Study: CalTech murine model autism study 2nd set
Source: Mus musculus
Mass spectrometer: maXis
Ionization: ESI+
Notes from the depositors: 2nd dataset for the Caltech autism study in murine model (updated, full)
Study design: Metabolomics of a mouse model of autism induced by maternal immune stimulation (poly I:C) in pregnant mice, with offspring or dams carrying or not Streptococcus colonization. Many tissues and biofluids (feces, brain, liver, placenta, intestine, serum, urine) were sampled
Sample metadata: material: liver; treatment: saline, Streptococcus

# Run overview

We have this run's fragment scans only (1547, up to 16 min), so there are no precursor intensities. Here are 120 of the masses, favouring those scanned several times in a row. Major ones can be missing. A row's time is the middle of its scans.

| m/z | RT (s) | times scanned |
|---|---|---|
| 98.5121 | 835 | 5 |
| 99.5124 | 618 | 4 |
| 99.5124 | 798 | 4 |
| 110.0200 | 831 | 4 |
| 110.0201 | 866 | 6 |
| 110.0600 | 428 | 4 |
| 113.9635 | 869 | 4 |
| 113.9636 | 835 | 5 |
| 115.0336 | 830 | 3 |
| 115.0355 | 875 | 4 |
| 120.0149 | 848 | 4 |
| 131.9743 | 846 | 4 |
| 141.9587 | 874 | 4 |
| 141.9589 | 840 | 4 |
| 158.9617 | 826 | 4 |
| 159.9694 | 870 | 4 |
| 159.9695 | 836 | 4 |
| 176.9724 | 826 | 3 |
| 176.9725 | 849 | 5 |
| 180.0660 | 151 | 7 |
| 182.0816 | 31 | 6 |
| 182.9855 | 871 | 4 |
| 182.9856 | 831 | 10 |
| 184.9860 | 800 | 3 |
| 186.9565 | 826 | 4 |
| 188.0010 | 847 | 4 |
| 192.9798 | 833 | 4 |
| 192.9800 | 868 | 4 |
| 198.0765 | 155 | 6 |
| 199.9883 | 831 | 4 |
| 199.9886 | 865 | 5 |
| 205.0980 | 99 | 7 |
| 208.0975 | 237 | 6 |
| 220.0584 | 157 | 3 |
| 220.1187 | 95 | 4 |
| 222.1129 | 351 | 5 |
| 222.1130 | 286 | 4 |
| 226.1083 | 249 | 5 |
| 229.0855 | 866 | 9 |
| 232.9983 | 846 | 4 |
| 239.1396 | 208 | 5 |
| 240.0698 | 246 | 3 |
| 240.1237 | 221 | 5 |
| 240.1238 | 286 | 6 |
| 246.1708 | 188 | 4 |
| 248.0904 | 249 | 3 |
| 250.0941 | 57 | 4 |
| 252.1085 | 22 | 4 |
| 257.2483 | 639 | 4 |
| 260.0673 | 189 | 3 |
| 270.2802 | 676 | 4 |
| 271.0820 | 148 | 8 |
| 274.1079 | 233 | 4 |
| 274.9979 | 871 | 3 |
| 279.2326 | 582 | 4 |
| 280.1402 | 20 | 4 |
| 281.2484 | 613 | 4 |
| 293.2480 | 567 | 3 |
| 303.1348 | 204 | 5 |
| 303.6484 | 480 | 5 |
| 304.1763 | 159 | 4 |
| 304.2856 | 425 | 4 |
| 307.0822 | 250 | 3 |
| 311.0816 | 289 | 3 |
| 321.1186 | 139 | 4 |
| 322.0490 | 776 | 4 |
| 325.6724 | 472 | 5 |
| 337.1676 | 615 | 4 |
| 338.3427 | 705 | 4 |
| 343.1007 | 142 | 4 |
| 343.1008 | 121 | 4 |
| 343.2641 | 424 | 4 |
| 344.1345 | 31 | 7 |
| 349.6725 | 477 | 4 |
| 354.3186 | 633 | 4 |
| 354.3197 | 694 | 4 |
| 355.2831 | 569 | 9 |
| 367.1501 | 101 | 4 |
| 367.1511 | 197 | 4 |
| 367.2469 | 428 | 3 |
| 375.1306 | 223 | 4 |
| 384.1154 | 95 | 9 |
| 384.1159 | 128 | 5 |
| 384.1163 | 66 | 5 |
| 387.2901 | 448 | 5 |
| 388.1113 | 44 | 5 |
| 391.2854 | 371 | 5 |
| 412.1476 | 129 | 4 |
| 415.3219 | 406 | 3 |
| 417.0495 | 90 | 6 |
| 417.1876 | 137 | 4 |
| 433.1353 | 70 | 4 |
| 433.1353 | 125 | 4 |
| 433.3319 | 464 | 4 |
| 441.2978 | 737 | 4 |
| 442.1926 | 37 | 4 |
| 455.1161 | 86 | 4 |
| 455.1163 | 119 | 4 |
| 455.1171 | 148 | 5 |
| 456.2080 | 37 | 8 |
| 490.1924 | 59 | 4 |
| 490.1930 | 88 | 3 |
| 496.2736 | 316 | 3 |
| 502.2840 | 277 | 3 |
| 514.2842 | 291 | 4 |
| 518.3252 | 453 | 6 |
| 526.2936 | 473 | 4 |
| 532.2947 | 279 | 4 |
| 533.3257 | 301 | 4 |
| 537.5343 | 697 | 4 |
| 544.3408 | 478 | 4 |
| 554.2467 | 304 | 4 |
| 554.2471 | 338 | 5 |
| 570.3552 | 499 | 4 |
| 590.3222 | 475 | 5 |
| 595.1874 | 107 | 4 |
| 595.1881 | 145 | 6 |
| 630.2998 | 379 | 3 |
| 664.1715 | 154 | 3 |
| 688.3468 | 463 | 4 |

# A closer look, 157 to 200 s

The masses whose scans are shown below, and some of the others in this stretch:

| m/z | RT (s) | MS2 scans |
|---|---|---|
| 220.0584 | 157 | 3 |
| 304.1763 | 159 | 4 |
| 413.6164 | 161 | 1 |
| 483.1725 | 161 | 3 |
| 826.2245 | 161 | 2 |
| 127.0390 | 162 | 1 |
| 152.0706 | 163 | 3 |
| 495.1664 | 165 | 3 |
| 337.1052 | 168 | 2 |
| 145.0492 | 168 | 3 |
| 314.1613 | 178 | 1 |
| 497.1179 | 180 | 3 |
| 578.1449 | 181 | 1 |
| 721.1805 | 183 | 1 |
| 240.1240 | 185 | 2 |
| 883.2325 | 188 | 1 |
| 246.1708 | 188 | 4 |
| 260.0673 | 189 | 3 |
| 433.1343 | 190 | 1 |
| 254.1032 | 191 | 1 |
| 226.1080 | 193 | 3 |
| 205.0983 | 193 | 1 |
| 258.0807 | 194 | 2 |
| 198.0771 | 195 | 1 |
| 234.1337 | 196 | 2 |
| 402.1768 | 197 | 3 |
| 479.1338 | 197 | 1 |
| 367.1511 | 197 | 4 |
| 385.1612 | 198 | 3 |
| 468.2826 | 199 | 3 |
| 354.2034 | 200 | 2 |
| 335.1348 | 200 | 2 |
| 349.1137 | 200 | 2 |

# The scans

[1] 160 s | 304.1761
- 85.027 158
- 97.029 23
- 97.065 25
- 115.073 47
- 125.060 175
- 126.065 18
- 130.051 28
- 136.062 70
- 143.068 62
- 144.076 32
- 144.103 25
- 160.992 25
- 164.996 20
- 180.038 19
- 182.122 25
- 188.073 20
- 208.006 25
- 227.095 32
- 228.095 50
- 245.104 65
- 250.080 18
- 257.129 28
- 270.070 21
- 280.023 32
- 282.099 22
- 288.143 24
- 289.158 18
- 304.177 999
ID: acylcarnitine; CAR 7:1;O2; C14H25NO6; [M+H]+.
Annotated peaks:
304.177: C14H26NO6+ precursor
288.143: C13H22NO6+ (loss of CH4)
245.104: C11H17O6+ (loss of C3H9N)
144.103: C7H14NO2+ (loss of C7H12O4)
125.060: C7H9O2+ (loss of C7H17NO4)
97.065: C6H9O+
97.029: C5H5O2+

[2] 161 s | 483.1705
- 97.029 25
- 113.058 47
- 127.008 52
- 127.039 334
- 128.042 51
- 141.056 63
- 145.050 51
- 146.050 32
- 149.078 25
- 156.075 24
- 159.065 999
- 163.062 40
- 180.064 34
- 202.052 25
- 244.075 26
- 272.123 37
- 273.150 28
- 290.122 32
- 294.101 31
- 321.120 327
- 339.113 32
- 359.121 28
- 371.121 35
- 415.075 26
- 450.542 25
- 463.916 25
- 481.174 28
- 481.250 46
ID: C19H31O14+; most likely C19H30O14 as [M+H]+. No structure assigned.
Annotated peaks:
321.120: C13H21O9+ (loss of C6H10O5)
159.065: C7H11O4+
145.050: C6H9O4+
141.056: C7H9O3+
127.039: C6H7O3+

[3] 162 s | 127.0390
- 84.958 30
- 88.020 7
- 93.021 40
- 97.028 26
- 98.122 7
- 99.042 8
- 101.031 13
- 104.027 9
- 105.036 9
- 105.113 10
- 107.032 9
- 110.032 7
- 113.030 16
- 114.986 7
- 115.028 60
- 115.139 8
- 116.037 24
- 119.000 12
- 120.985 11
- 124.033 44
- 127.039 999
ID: Ion formula probably C6H7O3+.

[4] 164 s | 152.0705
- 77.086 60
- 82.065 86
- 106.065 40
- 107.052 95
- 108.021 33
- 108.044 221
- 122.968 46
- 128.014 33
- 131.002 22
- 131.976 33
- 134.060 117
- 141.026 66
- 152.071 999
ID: C8H10NO2+; most likely C8H9NO2 as [M+H]+. No structure assigned.
Annotated peaks:
152.071: C8H10NO2+ precursor
134.060: C8H8NO+ (loss of H2O)
108.044: C6H6NO+ (loss of C2H4O)
108.021: C6H4O2+•
106.065: C7H8N+ (loss of CH2O2)
82.065: C5H8N+ (loss of C3H2O2)

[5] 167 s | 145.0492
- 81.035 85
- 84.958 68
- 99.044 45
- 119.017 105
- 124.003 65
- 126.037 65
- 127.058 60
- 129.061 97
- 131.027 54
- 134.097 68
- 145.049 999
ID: Ion formula probably C6H9O4+.

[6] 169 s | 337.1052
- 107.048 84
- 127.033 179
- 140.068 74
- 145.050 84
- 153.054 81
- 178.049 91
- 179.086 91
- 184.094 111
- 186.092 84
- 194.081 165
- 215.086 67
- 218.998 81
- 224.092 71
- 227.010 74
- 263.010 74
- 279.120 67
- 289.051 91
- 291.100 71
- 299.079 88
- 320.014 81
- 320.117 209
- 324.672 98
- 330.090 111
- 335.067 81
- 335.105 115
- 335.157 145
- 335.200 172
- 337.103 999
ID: Ion formula C18H18NaO5+; adduct and structure open. Another ion of the same compound would help confirm this. Much of the strong signal is not assigned to this ion.

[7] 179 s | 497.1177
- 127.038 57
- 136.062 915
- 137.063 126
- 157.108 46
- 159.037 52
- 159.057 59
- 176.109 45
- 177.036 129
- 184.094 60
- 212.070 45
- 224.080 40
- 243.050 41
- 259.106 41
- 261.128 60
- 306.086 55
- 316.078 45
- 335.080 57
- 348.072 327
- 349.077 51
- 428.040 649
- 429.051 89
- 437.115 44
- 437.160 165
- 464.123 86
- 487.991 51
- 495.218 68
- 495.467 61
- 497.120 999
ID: C18H22N6O9P+; most likely C18H21N6O9P as [M+H]+. No structure assigned.

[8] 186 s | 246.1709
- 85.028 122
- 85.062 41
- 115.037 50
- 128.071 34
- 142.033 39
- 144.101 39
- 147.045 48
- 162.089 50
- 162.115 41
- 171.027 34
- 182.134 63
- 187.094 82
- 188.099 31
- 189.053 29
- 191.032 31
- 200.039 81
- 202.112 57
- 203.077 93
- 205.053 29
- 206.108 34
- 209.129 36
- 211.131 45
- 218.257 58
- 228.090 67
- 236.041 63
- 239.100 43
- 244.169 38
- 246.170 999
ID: Ion formula probably C12H24NO4+.

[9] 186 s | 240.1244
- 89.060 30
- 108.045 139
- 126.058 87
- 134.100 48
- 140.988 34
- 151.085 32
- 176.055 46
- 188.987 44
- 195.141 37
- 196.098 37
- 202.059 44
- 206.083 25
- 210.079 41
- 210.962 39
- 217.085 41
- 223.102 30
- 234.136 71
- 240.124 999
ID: Ion formula probably C12H18NO4+. A better scan would help confirm this.

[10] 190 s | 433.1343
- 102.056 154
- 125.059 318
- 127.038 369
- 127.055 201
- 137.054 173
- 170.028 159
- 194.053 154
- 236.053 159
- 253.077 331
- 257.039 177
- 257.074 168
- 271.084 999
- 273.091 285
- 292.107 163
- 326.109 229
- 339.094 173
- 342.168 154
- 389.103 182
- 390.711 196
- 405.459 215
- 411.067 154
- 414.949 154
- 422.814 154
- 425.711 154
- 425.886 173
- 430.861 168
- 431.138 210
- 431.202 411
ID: Ion formula C18H25O12+; adduct and structure open. A better scan would help confirm this. Much of the strong signal is not assigned to this ion.

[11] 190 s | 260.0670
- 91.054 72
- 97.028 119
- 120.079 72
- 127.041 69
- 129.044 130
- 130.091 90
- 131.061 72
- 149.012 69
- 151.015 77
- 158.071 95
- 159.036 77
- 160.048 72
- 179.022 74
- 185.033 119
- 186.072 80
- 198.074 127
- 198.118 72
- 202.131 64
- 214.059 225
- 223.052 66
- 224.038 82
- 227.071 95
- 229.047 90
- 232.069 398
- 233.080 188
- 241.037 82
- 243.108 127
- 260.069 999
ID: Ion formula C12H10N3O4+; adduct and structure open. A better scan would help confirm this.

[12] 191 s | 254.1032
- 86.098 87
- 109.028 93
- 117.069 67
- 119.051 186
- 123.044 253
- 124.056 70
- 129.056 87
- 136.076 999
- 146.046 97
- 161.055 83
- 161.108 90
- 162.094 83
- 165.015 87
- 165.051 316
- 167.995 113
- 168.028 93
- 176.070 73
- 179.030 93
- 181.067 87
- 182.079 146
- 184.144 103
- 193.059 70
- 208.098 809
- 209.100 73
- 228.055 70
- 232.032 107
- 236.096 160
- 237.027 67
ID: [M+H]+ of C12H15NO5; probably N-Lactoyl-tyrosine (N-Lac-Tyr), CC(O)C(=O)NC(Cc1ccc(O)cc1)C(=O)O or a near isomer. Likely class: Carboxylic acids and derivatives.
Annotated peaks:
208.098: C11H14NO3+ (loss of CH2O2)
176.070: C10H10NO2+ (loss of C2H6O3)
168.028: C7H6NO4+ (loss of C5H10O)
146.046: C5H8NO4+ (loss of C7H8O)
136.076: C8H10NO+ (loss of C4H6O4)
129.056: C6H9O3+ (loss of C6H7NO2)
123.044: C7H7O2+ (loss of C5H9NO3)
117.069: C9H9+ (loss of C3H7NO5)
109.028: C6H5O2+ (loss of C6H11NO3)
86.098: C5H12N+ (loss of C7H4O5)
Ranked candidates for C12H15NO5 [M+H]+:
N-Lactoyl-tyrosine (N-Lac-Tyr), CC(O)C(=O)NC(Cc1ccc(O)cc1)C(=O)O, p=0.43
3-hydroxypropionyl tyrosine, O=C(CCO)NC(Cc1ccc(O)cc1)C(=O)O, p=0.14
COCC(=O)NC(Cc1ccc(O)cc1)C(=O)O, p=0.04
not listed, p=0.39

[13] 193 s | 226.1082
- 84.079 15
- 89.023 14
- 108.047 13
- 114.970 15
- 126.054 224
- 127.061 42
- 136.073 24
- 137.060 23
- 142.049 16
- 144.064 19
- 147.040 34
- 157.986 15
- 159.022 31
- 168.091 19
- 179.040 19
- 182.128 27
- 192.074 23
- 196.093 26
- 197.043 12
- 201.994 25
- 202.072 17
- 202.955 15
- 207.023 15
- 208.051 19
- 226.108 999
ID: Ion formula probably C11H16NO4+. A better scan would help confirm this.
Annotated peaks:
226.108: C11H16NO4+ precursor
142.049: C6H8NO3+ (loss of C5H8O)
137.060: C8H9O2+ (loss of C3H7NO2)
126.054: C6H8NO2+ (loss of C5H8O2)
89.023: C3H5O3+ (loss of C8H11NO)

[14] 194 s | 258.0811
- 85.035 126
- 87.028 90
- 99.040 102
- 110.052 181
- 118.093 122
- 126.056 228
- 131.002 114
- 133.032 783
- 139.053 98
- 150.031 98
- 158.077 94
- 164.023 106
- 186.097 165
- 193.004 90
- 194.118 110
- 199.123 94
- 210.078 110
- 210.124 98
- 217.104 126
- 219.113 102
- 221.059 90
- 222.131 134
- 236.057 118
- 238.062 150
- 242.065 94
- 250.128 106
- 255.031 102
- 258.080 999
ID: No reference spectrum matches. No confident formula. Mass differences fit CH4S to 210.078. Small ions: 126.056 C6H8NO2+.

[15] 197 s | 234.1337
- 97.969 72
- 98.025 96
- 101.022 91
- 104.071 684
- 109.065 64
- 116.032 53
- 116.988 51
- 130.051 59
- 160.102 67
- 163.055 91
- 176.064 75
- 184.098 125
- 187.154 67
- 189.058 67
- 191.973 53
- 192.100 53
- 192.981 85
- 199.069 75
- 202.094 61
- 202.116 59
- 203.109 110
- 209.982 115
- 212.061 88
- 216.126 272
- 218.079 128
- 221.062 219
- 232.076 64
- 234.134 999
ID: C10H20NO5+; most likely C10H19NO5 as [M+H]+. No structure assigned.

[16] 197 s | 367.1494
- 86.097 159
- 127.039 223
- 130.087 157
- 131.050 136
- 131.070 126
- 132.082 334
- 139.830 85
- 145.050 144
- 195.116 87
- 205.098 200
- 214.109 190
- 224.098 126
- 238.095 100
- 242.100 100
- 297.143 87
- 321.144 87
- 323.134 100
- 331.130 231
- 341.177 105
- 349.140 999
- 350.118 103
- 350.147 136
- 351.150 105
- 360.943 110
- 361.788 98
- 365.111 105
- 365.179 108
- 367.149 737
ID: Ion formula probably C17H23N2O7+.
Annotated peaks:
367.149: C17H23N2O7+ precursor
350.147: C17H22N2O6+•
349.140: C17H21N2O6+ (loss of H2O)
331.130: C17H19N2O5+ (loss of 2 H2O)
321.144: C16H21N2O5+ (loss of CH2O2)
297.143: C14H21N2O5+ (loss of C3H2O2)
238.095: C11H14N2O4+•
214.109: C10H16NO4+ (loss of C7H7NO3)
205.098: C11H13N2O2+ (loss of C6H10O5)
195.116: C15H15+ (loss of C2H8N2O7)
145.050: C6H9O4+
132.082: C9H10N+
131.070: C6H11O3+
131.050: C9H7O+
130.087: C6H12NO2+
127.039: C6H7O3+
86.097: C5H12N+

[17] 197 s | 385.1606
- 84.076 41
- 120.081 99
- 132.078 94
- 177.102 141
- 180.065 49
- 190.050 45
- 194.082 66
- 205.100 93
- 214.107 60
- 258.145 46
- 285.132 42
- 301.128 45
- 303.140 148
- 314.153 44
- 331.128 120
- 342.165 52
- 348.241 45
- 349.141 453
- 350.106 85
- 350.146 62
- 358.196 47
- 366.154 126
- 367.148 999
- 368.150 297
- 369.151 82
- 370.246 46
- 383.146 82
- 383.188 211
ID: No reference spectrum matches. Tentative formulas, best first: C17H25N2O8+ 0.64. The first would be C17H24N2O8 as [M+H]+. If C17H25N2O8+: assigned product ions: 367.148 C17H23N2O7+, 349.141 C17H21N2O6+, 331.128 C17H19N2O5+, 301.128 C14H21O7+, 214.107 C10H16NO4+, 194.082 C10H12NO3+, 190.050 C10H8NO3+, 180.065 C9H10NO3+, 177.102 C10H13N2O+, 120.081 C8H10N+. Mass differences fit 2 H2O to 349.141, 3 H2O to 331.128.

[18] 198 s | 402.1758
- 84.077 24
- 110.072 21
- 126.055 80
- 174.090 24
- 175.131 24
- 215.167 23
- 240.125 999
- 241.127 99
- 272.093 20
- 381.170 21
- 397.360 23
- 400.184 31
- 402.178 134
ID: C18H28NO9+; most likely C18H27NO9 as [M+H]+. No structure assigned. A better scan would help confirm this.
Annotated peaks:
402.178: C18H28NO9+ precursor
240.125: C12H18NO4+ (loss of C6H10O5)
126.055: C6H8NO2+

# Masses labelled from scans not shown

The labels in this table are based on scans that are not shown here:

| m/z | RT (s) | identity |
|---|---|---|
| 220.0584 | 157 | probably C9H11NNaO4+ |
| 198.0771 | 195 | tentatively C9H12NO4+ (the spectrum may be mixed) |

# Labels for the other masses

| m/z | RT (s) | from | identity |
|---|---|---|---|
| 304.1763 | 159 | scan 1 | CAR 7:1;O2, C14H25NO6 [M+H]+ |
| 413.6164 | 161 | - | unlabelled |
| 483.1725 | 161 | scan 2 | probably C19H30O14 [M+H]+ |
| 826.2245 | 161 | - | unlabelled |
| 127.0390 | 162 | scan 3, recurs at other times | tentatively C6H7O3+ (perhaps background, or a peak's tail) |
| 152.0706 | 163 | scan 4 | probably C8H9NO2 [M+H]+ |
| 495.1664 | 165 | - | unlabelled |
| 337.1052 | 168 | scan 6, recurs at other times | probably C18H18NaO5+ (the spectrum may be mixed) (perhaps background, or a peak's tail) |
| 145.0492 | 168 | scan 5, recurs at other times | tentatively C6H9O4+ (perhaps background, or a peak's tail) |
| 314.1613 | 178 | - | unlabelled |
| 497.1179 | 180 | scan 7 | probably C18H21N6O9P [M+H]+ |
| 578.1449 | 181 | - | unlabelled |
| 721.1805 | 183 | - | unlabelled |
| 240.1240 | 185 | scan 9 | tentatively C12H18NO4+ |
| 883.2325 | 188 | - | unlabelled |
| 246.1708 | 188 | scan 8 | tentatively C12H24NO4+ |
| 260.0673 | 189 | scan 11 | probably C12H10N3O4+ |
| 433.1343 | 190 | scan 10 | probably C18H25O12+ (the spectrum may be mixed) |
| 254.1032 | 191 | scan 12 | likely N-Lactoyl-tyrosine (N-Lac-Tyr) or an isomer, C12H15NO5 [M+H]+ |
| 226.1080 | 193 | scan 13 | tentatively C11H16NO4+ |
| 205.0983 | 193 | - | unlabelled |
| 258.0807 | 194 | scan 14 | unlabelled |
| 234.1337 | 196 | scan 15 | probably C10H19NO5 [M+H]+ |
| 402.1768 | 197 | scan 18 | probably C18H27NO9 [M+H]+ |
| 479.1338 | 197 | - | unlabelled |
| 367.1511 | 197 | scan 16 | tentatively C17H23N2O7+ |
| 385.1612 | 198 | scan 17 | unlabelled |
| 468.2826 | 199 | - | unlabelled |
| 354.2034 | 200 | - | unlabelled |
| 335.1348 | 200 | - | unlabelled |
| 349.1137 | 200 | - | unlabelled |